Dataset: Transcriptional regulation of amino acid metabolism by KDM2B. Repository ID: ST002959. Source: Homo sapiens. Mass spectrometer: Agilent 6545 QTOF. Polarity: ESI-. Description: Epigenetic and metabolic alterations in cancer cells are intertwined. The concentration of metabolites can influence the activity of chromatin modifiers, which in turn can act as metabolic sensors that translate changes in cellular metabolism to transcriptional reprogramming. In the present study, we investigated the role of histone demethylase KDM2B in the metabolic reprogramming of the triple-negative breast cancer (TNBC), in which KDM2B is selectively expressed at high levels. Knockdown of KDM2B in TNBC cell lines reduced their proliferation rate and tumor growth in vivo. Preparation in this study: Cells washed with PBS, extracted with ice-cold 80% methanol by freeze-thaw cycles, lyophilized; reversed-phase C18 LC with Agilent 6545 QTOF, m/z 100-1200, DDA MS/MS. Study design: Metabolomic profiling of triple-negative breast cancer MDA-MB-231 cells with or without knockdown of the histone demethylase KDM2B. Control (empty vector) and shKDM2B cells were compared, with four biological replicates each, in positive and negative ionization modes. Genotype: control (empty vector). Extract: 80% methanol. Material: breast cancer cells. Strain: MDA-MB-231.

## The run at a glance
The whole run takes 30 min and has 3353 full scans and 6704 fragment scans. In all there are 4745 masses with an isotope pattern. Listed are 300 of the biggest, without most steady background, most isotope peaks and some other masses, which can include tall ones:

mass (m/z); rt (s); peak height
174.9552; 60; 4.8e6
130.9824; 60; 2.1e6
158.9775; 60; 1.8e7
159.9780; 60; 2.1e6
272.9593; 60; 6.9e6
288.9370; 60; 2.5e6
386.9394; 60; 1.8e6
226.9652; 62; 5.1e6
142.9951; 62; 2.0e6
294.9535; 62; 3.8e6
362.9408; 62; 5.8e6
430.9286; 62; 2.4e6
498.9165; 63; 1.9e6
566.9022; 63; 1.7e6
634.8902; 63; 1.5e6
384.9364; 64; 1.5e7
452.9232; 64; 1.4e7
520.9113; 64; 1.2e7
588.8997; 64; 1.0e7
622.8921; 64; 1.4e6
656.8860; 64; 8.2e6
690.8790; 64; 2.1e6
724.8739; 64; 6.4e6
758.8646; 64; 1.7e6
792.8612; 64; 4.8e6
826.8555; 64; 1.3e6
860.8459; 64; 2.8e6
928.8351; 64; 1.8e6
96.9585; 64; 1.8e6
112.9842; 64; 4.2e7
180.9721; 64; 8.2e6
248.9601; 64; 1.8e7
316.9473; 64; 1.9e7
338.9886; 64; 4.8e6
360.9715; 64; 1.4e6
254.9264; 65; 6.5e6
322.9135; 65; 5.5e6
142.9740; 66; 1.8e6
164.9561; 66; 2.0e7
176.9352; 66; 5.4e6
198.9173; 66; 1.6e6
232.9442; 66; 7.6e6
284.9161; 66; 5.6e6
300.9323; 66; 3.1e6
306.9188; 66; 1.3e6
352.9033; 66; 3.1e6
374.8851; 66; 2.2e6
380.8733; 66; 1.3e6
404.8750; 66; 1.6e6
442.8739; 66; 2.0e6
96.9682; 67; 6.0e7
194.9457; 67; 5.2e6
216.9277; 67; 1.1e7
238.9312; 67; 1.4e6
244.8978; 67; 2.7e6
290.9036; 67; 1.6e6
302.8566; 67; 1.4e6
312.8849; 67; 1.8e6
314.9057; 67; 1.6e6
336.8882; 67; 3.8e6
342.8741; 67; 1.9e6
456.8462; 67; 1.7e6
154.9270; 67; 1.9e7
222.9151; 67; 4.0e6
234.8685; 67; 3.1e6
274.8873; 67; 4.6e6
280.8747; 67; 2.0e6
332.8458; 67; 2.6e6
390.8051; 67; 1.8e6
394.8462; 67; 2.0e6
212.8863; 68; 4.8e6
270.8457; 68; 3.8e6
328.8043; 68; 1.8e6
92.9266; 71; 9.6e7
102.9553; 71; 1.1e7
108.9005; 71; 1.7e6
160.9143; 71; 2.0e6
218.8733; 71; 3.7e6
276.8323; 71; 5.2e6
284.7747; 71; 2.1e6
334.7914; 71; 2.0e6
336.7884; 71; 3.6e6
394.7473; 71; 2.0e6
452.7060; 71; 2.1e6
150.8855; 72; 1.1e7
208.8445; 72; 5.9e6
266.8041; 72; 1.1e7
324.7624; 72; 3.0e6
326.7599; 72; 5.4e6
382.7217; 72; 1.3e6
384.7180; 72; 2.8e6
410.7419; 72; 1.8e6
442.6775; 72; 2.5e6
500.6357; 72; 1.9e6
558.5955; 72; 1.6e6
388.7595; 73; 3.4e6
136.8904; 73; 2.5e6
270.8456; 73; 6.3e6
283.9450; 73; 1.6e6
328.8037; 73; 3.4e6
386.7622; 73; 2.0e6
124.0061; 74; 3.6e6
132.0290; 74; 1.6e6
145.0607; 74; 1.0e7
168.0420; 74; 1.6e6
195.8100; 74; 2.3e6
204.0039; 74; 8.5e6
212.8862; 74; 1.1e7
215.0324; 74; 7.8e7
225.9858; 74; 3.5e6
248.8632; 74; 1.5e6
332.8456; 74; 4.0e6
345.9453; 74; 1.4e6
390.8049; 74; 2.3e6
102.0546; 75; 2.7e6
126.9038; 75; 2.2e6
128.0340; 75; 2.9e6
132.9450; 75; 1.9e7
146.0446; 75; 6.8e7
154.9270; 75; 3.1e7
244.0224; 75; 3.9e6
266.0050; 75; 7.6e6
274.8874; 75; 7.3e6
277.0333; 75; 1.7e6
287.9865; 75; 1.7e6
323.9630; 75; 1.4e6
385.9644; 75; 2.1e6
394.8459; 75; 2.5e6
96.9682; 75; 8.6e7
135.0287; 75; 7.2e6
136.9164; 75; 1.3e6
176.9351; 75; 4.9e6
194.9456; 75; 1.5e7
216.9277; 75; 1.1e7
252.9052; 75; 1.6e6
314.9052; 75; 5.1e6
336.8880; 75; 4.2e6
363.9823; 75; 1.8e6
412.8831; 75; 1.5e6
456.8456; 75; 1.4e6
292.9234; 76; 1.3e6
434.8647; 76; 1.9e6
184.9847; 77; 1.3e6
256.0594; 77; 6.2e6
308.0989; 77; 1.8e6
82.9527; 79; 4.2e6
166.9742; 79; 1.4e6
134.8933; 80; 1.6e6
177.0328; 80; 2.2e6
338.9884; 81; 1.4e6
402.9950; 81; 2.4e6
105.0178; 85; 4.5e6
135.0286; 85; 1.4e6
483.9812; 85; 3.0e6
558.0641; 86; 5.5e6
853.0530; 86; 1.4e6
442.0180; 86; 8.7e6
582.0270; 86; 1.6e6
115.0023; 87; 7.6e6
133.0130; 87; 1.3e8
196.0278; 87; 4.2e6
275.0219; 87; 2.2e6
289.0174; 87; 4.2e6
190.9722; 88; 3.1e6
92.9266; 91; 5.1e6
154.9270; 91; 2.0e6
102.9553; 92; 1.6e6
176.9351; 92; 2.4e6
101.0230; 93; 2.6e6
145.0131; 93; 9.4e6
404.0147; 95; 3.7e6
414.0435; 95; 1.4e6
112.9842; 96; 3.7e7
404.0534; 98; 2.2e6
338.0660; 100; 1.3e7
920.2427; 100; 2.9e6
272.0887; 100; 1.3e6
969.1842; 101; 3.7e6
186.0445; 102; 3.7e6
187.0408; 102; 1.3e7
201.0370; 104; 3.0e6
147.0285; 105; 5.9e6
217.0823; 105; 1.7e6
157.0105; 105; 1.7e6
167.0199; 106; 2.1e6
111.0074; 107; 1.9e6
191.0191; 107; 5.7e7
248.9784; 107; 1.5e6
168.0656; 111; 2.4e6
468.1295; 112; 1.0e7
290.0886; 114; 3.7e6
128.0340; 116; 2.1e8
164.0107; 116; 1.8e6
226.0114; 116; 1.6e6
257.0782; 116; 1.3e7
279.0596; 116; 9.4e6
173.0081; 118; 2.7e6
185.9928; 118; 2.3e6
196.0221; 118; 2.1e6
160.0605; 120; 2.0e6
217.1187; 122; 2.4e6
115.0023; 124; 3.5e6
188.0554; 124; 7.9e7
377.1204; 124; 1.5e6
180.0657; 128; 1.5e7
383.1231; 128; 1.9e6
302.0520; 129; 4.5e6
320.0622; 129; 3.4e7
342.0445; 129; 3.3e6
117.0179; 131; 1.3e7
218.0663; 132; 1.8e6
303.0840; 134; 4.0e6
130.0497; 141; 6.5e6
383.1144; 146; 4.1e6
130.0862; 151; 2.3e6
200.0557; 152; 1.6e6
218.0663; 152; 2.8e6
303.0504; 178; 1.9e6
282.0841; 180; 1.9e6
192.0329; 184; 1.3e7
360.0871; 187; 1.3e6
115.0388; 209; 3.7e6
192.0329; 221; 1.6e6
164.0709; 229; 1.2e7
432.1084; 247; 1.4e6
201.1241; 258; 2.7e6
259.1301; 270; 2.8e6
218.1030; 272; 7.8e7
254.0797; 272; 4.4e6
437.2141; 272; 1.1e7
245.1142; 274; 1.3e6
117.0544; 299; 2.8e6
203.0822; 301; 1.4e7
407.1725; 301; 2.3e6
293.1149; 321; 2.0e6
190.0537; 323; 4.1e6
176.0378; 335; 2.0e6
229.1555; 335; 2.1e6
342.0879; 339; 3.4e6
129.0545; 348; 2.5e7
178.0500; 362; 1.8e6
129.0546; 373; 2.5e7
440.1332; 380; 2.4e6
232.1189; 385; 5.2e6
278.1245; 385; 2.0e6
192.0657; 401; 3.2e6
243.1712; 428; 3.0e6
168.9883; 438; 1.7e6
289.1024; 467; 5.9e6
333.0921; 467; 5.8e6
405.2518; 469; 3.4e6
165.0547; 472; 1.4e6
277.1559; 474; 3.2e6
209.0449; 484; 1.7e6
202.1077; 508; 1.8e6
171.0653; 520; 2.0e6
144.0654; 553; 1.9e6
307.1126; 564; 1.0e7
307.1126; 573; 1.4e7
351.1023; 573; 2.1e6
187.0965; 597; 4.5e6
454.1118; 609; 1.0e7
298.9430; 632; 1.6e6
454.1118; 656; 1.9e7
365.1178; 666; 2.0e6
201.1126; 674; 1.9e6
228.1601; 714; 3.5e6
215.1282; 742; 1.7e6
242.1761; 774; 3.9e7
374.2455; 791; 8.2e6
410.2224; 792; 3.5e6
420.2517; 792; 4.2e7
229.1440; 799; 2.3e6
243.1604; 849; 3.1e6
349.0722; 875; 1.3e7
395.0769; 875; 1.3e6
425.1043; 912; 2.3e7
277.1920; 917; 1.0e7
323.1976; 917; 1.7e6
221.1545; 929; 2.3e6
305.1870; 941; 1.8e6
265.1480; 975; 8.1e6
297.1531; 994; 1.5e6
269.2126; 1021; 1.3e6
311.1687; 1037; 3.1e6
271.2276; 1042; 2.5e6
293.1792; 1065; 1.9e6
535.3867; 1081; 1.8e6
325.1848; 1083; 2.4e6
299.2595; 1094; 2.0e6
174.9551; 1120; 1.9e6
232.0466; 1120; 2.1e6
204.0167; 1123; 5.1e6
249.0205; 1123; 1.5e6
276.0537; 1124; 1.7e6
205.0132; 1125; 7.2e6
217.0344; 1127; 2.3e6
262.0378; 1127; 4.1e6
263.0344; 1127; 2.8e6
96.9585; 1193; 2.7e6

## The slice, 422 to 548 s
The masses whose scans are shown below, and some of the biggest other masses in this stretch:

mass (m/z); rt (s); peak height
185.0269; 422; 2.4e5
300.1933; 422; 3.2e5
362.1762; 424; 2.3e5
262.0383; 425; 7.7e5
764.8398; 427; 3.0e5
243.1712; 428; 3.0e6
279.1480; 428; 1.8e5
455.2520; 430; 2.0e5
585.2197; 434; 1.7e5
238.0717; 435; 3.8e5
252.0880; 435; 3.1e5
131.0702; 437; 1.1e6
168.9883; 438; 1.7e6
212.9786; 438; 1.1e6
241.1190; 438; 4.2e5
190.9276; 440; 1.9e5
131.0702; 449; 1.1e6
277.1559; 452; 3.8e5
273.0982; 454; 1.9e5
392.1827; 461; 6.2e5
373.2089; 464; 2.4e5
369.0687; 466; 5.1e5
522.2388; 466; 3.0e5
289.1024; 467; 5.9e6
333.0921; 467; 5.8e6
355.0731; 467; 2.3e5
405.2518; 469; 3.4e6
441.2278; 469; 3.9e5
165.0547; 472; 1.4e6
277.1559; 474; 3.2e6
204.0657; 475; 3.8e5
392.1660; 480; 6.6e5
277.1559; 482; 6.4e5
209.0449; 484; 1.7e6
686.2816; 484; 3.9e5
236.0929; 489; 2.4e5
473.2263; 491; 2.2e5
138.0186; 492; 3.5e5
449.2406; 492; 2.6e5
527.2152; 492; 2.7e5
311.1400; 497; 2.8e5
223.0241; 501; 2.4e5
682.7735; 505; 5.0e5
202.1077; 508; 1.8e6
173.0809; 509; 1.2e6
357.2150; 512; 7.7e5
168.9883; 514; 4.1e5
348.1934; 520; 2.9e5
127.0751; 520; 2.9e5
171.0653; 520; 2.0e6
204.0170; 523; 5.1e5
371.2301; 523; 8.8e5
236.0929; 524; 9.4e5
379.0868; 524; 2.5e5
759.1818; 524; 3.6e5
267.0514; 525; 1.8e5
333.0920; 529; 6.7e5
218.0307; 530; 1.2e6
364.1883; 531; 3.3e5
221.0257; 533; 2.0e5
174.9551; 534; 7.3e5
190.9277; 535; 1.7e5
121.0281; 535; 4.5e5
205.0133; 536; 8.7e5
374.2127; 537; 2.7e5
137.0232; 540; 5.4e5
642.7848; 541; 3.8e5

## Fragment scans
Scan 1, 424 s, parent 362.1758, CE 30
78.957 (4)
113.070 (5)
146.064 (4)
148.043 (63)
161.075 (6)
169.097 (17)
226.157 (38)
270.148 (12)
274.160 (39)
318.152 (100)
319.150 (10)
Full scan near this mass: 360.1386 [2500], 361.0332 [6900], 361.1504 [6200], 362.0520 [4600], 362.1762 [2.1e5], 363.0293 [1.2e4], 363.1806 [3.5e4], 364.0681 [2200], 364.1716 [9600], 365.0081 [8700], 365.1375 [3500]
C15H28N3O5S-; most likely C15H29N3O5S as [M-H]-. No structure assigned.

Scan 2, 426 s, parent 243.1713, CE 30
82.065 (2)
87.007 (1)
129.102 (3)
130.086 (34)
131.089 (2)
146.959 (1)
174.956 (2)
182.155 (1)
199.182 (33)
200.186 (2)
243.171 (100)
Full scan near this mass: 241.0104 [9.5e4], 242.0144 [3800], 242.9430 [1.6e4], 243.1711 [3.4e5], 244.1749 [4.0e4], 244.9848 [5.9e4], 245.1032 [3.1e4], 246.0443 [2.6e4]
C12H23N2O3-; most likely C12H24N2O3 as [M-H]-. No structure assigned. This spectrum alone may not be enough to confirm it. Confidence 0.70.
Candidates for C12H24N2O3 [M-H]-, with the chance of each:
H-Leu-Ile-OH, CCC(C)C(NC(=O)C(N)CC(C)C)C(=O)O: 0.05
H-Ile-Leu-OH, CCC(C)C(N)C(=O)NC(CC(C)C)C(=O)O: 0.03
Leucylleucine, CC(C)CC(N)C(=O)NC(CC(C)C)C(=O)O: 0.03
something else: 0.89
Peak assignments:
243.171 = C12H23N2O3- precursor
130.086 = C6H12NO2-
129.102 = C6H13N2O-
82.065 = C5H8N-

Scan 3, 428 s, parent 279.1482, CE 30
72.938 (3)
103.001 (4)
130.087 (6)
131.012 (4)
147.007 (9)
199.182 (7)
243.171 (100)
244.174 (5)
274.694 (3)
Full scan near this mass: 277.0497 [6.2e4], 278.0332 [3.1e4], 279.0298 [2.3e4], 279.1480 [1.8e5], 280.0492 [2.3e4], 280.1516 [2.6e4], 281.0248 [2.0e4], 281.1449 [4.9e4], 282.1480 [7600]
Comes out with scan 2, and the two masses fit one molecule, C12H24N2O3, as [M-H]- there and [M+Cl]- here. That would make the ion C12H24ClN2O3-.

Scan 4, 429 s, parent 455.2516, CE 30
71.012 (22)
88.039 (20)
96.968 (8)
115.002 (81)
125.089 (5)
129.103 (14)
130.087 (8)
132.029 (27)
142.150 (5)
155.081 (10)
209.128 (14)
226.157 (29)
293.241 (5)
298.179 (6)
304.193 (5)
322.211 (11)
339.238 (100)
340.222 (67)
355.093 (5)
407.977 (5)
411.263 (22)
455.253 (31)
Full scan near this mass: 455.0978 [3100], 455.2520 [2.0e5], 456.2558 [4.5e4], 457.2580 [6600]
C21H35N4O7-; most likely C21H36N4O7 as [M-H]-. No structure assigned. Confidence 0.96.
Peak assignments:
455.253 = C21H35N4O7- precursor
340.222 = C17H30N3O4-
339.238 = C17H31N4O3-
322.211 = C17H28N3O3-
298.179 = C19H24NO2-
209.128 = C11H17N2O2-
155.081 = C7H11N2O2-
132.029 = C4H6NO4-
130.087 = C6H12NO2-
129.103 = C6H13N2O-
115.002 = C4H3O4-
88.039 = C3H6NO2-

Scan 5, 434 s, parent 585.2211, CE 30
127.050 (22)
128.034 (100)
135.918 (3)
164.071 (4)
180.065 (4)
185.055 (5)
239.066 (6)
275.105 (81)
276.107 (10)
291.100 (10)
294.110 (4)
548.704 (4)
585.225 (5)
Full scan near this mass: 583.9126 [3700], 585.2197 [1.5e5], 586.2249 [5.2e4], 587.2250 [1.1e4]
C28H33N4O10-; most likely C28H34N4O10 as [M-H]-. No structure assigned. Confidence 0.89.
Peak assignments:
291.100 = C19H15O3-
275.105 = C19H15O2-
239.066 = C10H11N2O5-
185.055 = C7H9N2O4-
180.065 = C9H10NO3-
164.071 = C9H10NO2-
128.034 = C5H6NO3-
127.050 = C5H7N2O2-

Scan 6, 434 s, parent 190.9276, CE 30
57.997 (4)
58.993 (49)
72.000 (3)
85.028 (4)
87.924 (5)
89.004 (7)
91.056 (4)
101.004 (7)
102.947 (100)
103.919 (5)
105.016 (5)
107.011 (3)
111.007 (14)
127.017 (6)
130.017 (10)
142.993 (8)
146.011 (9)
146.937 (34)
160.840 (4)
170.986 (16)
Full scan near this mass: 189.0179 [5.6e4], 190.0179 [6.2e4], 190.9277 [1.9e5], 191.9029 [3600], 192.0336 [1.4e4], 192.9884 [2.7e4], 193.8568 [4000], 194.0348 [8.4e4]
Reads as inorganic or metal-containing ion. Confidence 0.80.

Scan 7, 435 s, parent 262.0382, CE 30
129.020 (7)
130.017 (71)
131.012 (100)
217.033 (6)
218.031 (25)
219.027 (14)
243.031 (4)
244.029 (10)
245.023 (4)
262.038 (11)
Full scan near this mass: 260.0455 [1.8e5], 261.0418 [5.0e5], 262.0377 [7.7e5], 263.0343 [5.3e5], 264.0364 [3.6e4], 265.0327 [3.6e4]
Reads as metal adduct ion. Confidence 0.60.

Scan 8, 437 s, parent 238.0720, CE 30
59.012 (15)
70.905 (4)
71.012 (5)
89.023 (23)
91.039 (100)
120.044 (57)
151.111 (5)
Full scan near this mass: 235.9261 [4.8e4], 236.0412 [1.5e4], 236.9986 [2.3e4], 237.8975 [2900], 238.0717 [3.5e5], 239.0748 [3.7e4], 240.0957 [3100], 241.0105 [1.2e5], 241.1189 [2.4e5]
Formula candidates: C11H12NO5- 0.96. If right, neutral C11H13NO5, [M-H]-. If C11H12NO5-: assigned ions: 120.044 C7H6NO-, 91.039 C3H7O3-, 89.023 C3H5O3-, 59.012 C2H3O2-. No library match.

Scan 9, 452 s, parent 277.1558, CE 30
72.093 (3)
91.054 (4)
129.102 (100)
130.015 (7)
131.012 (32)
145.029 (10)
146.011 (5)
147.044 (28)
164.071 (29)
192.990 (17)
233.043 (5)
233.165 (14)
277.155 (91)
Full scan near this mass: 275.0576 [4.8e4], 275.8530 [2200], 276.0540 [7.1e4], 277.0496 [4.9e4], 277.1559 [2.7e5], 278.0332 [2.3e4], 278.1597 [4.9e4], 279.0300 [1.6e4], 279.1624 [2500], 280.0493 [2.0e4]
Composition C15H21N2O3-; not identified further. Confidence 1.00. Class: Carboxylic acids and derivatives.
Peak assignments:
277.155 = C15H21N2O3- precursor
164.071 = C9H10NO2-
147.044 = C9H7O2-
145.029 = C9H5O2-
129.102 = C6H13N2O-

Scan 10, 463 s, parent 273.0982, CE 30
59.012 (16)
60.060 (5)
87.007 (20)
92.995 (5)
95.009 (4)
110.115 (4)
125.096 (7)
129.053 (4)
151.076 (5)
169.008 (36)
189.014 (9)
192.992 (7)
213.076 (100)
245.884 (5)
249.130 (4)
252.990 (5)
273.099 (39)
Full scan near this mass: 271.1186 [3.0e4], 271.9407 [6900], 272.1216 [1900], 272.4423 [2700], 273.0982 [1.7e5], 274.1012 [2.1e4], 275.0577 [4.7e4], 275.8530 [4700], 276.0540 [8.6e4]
Composition C12H17O7-; not identified further. Confidence 0.98.
Peak assignments:
213.076 = C10H13O5-
151.076 = C9H11O2-
125.096 = C8H13O-
87.007 = C3H3O3-
59.012 = C2H3O2-

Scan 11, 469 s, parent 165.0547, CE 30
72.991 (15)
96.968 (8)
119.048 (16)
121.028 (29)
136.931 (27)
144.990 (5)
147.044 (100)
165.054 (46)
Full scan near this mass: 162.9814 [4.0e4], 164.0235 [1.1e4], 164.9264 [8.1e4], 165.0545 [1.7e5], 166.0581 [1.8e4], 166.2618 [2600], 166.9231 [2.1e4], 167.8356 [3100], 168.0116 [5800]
Composition C9H9O3-; not identified further. Confidence 1.00. Class: Phenylpropanoic acids.
Peak assignments:
165.054 = C9H9O3- precursor
147.044 = C9H7O2-
121.028 = C7H5O2-
119.048 = C8H7O-

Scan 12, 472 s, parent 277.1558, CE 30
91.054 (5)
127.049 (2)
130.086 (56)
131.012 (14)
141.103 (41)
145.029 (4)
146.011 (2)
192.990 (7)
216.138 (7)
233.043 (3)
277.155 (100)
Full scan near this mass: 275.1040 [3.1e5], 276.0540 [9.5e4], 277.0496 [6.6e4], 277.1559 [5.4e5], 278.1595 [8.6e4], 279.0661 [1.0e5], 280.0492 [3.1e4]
Composition C15H21N2O3-; not identified further. Confidence 1.00. Class: Carboxylic acids and derivatives.
Peak assignments:
277.155 = C15H21N2O3- precursor
216.138 = C14H18NO-
145.029 = C9H5O2-
141.103 = C7H13N2O-
130.086 = C6H12NO2-
127.049 = C5H7N2O2-
91.054 = C7H7-

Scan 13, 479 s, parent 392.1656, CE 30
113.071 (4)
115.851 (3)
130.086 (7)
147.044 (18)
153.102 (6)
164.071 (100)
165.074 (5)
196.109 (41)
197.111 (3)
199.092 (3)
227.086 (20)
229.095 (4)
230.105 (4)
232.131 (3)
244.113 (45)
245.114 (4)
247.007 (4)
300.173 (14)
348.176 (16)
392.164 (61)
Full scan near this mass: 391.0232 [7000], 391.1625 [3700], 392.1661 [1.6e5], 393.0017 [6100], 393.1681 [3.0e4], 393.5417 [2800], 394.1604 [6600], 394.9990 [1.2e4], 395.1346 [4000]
Composition C19H26N3O4S-; not identified further. Confidence 0.99. Class: Carboxylic acids and derivatives.
Peak assignments:
392.164 = C19H26N3O4S- precursor
196.109 = C11H16O3-•
164.071 = C9H10NO2-
153.102 = C8H13N2O-
147.044 = C9H7O2-
130.086 = C6H12NO2-

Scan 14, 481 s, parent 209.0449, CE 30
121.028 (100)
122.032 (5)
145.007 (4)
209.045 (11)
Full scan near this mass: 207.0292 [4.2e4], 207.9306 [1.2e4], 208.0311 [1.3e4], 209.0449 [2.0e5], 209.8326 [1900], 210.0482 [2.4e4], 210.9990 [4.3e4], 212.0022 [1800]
Composition C10H9O5-; not identified further. Confidence 0.99. Class: Benzene and substituted derivatives.
Peak assignments:
209.045 = C10H9O5- precursor
121.028 = C7H5O2-

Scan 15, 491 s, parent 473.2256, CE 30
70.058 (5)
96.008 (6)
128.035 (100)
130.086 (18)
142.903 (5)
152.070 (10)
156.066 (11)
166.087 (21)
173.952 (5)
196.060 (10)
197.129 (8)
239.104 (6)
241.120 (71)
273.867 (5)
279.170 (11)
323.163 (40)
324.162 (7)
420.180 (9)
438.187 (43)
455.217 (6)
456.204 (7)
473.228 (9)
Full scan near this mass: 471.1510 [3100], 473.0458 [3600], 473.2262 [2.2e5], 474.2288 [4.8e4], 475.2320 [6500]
C20H33N4O9-; most likely C20H34N4O9 as [M-H]-. No structure assigned. Confidence 0.91.
Peak assignments:
279.170 = C15H23N2O3-
241.120 = C14H15N3O-•
196.060 = C9H10NO4-
166.087 = C9H12NO2-
156.066 = C7H10NO3-
152.070 = C8H10NO2-
130.086 = C6H12NO2-
128.035 = C5H6NO3-
96.008 = C4H2NO2-

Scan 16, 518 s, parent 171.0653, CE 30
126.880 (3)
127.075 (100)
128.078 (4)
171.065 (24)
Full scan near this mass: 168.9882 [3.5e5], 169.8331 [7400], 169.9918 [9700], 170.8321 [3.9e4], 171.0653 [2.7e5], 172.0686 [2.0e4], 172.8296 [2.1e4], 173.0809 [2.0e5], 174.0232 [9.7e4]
C8H11O4-; most likely C8H12O4 as [M-H]-. No structure assigned. Confidence 0.99.
Candidates for C8H12O4 [M-H]-, with the chance of each:
1,4-Cyclohexanedicarboxylic acid, O=C(O)C1CCC(C(=O)O)CC1: 0.31
1,3-Cyclohexanedicarboxylic acid, O=C(O)C1CCCC(C(=O)O)C1: 0.06
cyclohexane-1,1-dicarboxylic acid, O=C(O)C1(C(=O)O)CCCCC1: 0.05
1,2-Cyclohexanedicarboxylic acid, O=C(O)C1CCCCC1C(=O)O: 0.04
something else: 0.54
Peak assignments:
171.065 = C8H11O4- precursor
127.075 = C7H11O2-

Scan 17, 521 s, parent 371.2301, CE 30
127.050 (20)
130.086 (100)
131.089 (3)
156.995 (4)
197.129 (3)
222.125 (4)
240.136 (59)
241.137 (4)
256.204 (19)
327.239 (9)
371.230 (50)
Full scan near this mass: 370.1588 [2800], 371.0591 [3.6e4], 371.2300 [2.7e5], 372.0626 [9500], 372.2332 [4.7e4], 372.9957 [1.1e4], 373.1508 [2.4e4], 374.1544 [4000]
Composition C17H31N4O5-; not identified further. Confidence 0.99.
Peak assignments:
371.230 = C17H31N4O5- precursor
327.239 = C16H31N4O3-
130.086 = C6H12NO2-
127.050 = C5H7N2O2-

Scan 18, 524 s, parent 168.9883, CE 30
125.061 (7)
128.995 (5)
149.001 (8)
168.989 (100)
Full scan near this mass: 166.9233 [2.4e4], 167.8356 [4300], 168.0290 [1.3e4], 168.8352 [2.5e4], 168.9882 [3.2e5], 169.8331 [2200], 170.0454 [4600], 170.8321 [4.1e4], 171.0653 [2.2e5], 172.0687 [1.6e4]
Reads as inorganic or metal-containing ion. A better scan would help confirm this. Confidence 0.78.

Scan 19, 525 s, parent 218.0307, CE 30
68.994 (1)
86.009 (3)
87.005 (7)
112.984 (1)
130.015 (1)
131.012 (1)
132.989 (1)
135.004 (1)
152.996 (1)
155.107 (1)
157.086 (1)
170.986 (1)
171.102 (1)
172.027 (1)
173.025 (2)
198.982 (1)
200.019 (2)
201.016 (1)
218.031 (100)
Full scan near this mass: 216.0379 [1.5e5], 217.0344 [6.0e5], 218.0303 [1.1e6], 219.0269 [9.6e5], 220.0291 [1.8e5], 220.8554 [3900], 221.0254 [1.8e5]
Neutral losses: H2O to 200.019. Formula: undetermined. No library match.

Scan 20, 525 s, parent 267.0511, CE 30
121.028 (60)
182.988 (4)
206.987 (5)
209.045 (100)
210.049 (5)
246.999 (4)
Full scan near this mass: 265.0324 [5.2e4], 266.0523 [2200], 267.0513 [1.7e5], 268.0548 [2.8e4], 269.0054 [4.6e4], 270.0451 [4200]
C12H11O7-; most likely C12H12O7 as [M-H]-. No structure assigned. Confidence 0.99. Class: Benzene and substituted derivatives.
Candidates for C12H12O7 [M-H]-, with the chance of each:
O=C(O)COC(=O)c1ccc(C(=O)OCCO)cc1 (in silico): 0.14
something else: 0.86
Peak assignments:
209.045 = C10H9O5-
121.028 = C7H5O2-

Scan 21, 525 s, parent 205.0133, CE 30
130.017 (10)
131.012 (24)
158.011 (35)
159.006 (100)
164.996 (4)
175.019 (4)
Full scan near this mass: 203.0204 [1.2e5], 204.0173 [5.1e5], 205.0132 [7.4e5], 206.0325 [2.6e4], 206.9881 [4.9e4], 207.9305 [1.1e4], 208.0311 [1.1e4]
Neutral losses: CH2O2 to 159.006, C2H2O3 to 131.012. Formula candidates: C5H6ClN4O3- 0.80. If C5H6ClN4O3-: assigned product ions: 159.006 C4H4ClN4O-, 130.017 C4H5ClN3-. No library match.

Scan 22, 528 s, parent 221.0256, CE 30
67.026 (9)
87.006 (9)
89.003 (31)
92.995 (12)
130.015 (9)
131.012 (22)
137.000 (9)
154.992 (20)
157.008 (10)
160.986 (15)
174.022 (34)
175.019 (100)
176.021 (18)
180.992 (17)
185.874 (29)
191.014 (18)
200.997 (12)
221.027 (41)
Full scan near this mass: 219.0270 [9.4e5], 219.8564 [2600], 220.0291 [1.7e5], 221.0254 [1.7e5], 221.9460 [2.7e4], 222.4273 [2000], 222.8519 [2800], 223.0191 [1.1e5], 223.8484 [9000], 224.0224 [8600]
Neutral losses: CH2O to 191.014, CH2O2 to 175.019. Formula: undetermined. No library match.

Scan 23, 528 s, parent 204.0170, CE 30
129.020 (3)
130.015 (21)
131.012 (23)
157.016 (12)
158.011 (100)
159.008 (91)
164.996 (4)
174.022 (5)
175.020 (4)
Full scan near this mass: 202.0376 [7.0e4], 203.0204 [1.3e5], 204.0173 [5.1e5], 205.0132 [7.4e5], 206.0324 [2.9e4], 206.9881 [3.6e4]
Neutral losses: CH2O2 to 158.011, C2H2O3 to 130.015. Formula: undetermined. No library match.

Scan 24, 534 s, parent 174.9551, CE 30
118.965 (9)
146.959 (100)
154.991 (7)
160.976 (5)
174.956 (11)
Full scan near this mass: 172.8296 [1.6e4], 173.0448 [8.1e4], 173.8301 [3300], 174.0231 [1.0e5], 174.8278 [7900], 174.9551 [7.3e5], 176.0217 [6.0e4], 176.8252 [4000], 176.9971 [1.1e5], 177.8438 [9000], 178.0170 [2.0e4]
Likely calcium adduct ion: CaC3H3O6-. A better scan would help confirm this. Confidence 0.85.

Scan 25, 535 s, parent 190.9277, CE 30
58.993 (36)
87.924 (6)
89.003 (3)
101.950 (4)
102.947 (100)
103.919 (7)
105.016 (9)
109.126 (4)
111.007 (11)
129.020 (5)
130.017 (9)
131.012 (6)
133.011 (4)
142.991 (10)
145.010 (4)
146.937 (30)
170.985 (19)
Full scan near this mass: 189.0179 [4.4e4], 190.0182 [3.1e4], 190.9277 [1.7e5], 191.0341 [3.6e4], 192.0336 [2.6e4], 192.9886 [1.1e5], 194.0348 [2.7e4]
Reads as inorganic or metal-containing ion. Confidence 0.80.

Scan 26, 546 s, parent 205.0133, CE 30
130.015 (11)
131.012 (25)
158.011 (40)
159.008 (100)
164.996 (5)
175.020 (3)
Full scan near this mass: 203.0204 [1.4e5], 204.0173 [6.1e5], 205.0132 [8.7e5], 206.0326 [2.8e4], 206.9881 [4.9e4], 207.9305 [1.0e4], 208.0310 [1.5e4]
Tentative composition C10H5O5-. This ion alone may not settle the call. Confidence 0.74.

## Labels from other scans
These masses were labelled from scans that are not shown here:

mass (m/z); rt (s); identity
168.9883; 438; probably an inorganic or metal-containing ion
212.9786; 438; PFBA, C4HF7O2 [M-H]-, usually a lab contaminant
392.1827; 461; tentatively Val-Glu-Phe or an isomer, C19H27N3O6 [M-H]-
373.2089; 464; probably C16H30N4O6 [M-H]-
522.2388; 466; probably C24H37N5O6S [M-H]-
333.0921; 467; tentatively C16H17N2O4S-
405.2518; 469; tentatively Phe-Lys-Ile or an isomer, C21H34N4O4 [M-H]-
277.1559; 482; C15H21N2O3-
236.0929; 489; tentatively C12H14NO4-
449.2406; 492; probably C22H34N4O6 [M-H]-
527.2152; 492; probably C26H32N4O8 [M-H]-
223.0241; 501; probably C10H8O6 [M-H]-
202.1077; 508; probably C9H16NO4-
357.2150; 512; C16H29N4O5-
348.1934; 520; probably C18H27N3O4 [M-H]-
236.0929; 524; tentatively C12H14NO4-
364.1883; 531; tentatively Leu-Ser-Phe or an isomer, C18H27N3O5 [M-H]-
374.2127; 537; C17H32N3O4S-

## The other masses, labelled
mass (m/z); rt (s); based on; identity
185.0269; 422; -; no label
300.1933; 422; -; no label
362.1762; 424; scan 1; probably C15H29N3O5S [M-H]-
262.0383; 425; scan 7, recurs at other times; probably a metal adduct ion (perhaps background, or a peak's tail)
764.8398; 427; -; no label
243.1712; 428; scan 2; probably C12H24N2O3 [M-H]-
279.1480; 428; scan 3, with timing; probably [M+Cl]- of the molecule that gives 243.1712 (C12H24N2O3)
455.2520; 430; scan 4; probably C21H36N4O7 [M-H]-
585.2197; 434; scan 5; probably C28H34N4O10 [M-H]-
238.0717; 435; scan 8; no label
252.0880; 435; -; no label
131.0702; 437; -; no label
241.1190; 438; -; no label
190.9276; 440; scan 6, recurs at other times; probably an inorganic or metal-containing ion (perhaps background, or a peak's tail)
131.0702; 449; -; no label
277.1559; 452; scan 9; C15H21N2O3-
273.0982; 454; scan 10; C12H17O7-
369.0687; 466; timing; probably [M+Cl]- of the molecule that gives 333.0921 (tentatively C16H18N2O4S)
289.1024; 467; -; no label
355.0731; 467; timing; probably [M+Na-2H]- of the molecule that gives 333.0921 (tentatively C16H18N2O4S)
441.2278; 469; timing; probably [M+Cl]- of the molecule that gives 405.2518 (tentatively Phe-Lys-Ile or an isomer)
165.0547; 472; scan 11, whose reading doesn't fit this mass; no label
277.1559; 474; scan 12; C15H21N2O3-
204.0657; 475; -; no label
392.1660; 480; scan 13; C19H26N3O4S-
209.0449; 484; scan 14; C10H9O5-
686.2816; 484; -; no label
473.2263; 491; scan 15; probably C20H34N4O9 [M-H]-
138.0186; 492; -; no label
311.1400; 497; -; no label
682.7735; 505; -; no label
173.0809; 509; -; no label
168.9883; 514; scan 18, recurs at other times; probably an inorganic or metal-containing ion (perhaps background, or a peak's tail)
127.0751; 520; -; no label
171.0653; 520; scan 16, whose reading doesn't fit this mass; no label
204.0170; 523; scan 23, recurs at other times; no label (perhaps background, or a peak's tail)
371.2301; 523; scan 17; C17H31N4O5-
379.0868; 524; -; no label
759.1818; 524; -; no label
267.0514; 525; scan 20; probably C12H12O7 [M-H]-
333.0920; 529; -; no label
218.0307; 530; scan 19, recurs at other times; no label (perhaps background, or a peak's tail)
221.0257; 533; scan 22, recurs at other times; no label (perhaps background, or a peak's tail)
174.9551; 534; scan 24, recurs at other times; probably a calcium adduct ion (perhaps background, or a peak's tail)
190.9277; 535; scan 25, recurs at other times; probably an inorganic or metal-containing ion (perhaps background, or a peak's tail)
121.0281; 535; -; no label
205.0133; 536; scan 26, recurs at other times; tentatively C10H5O5- (perhaps background, or a peak's tail)
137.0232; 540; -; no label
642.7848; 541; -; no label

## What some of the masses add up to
- At 428 s, 2 masses probably come from one molecule, C12H24N2O3: 243.1712 [M-H]- and 279.1480 [M+Cl]-.
- At 467 s, 3 masses probably come from one molecule, C16H18N2O4S: 333.0921 [M-H]-, 369.0687 [M+Cl]- and 355.0731 [M+Na-2H]-.
- At 469 s, 2 masses probably come from one molecule, tentatively Phe-Lys-Ile or an isomer (C21H34N4O4): 405.2518 [M-H]- and 441.2278 [M+Cl]-.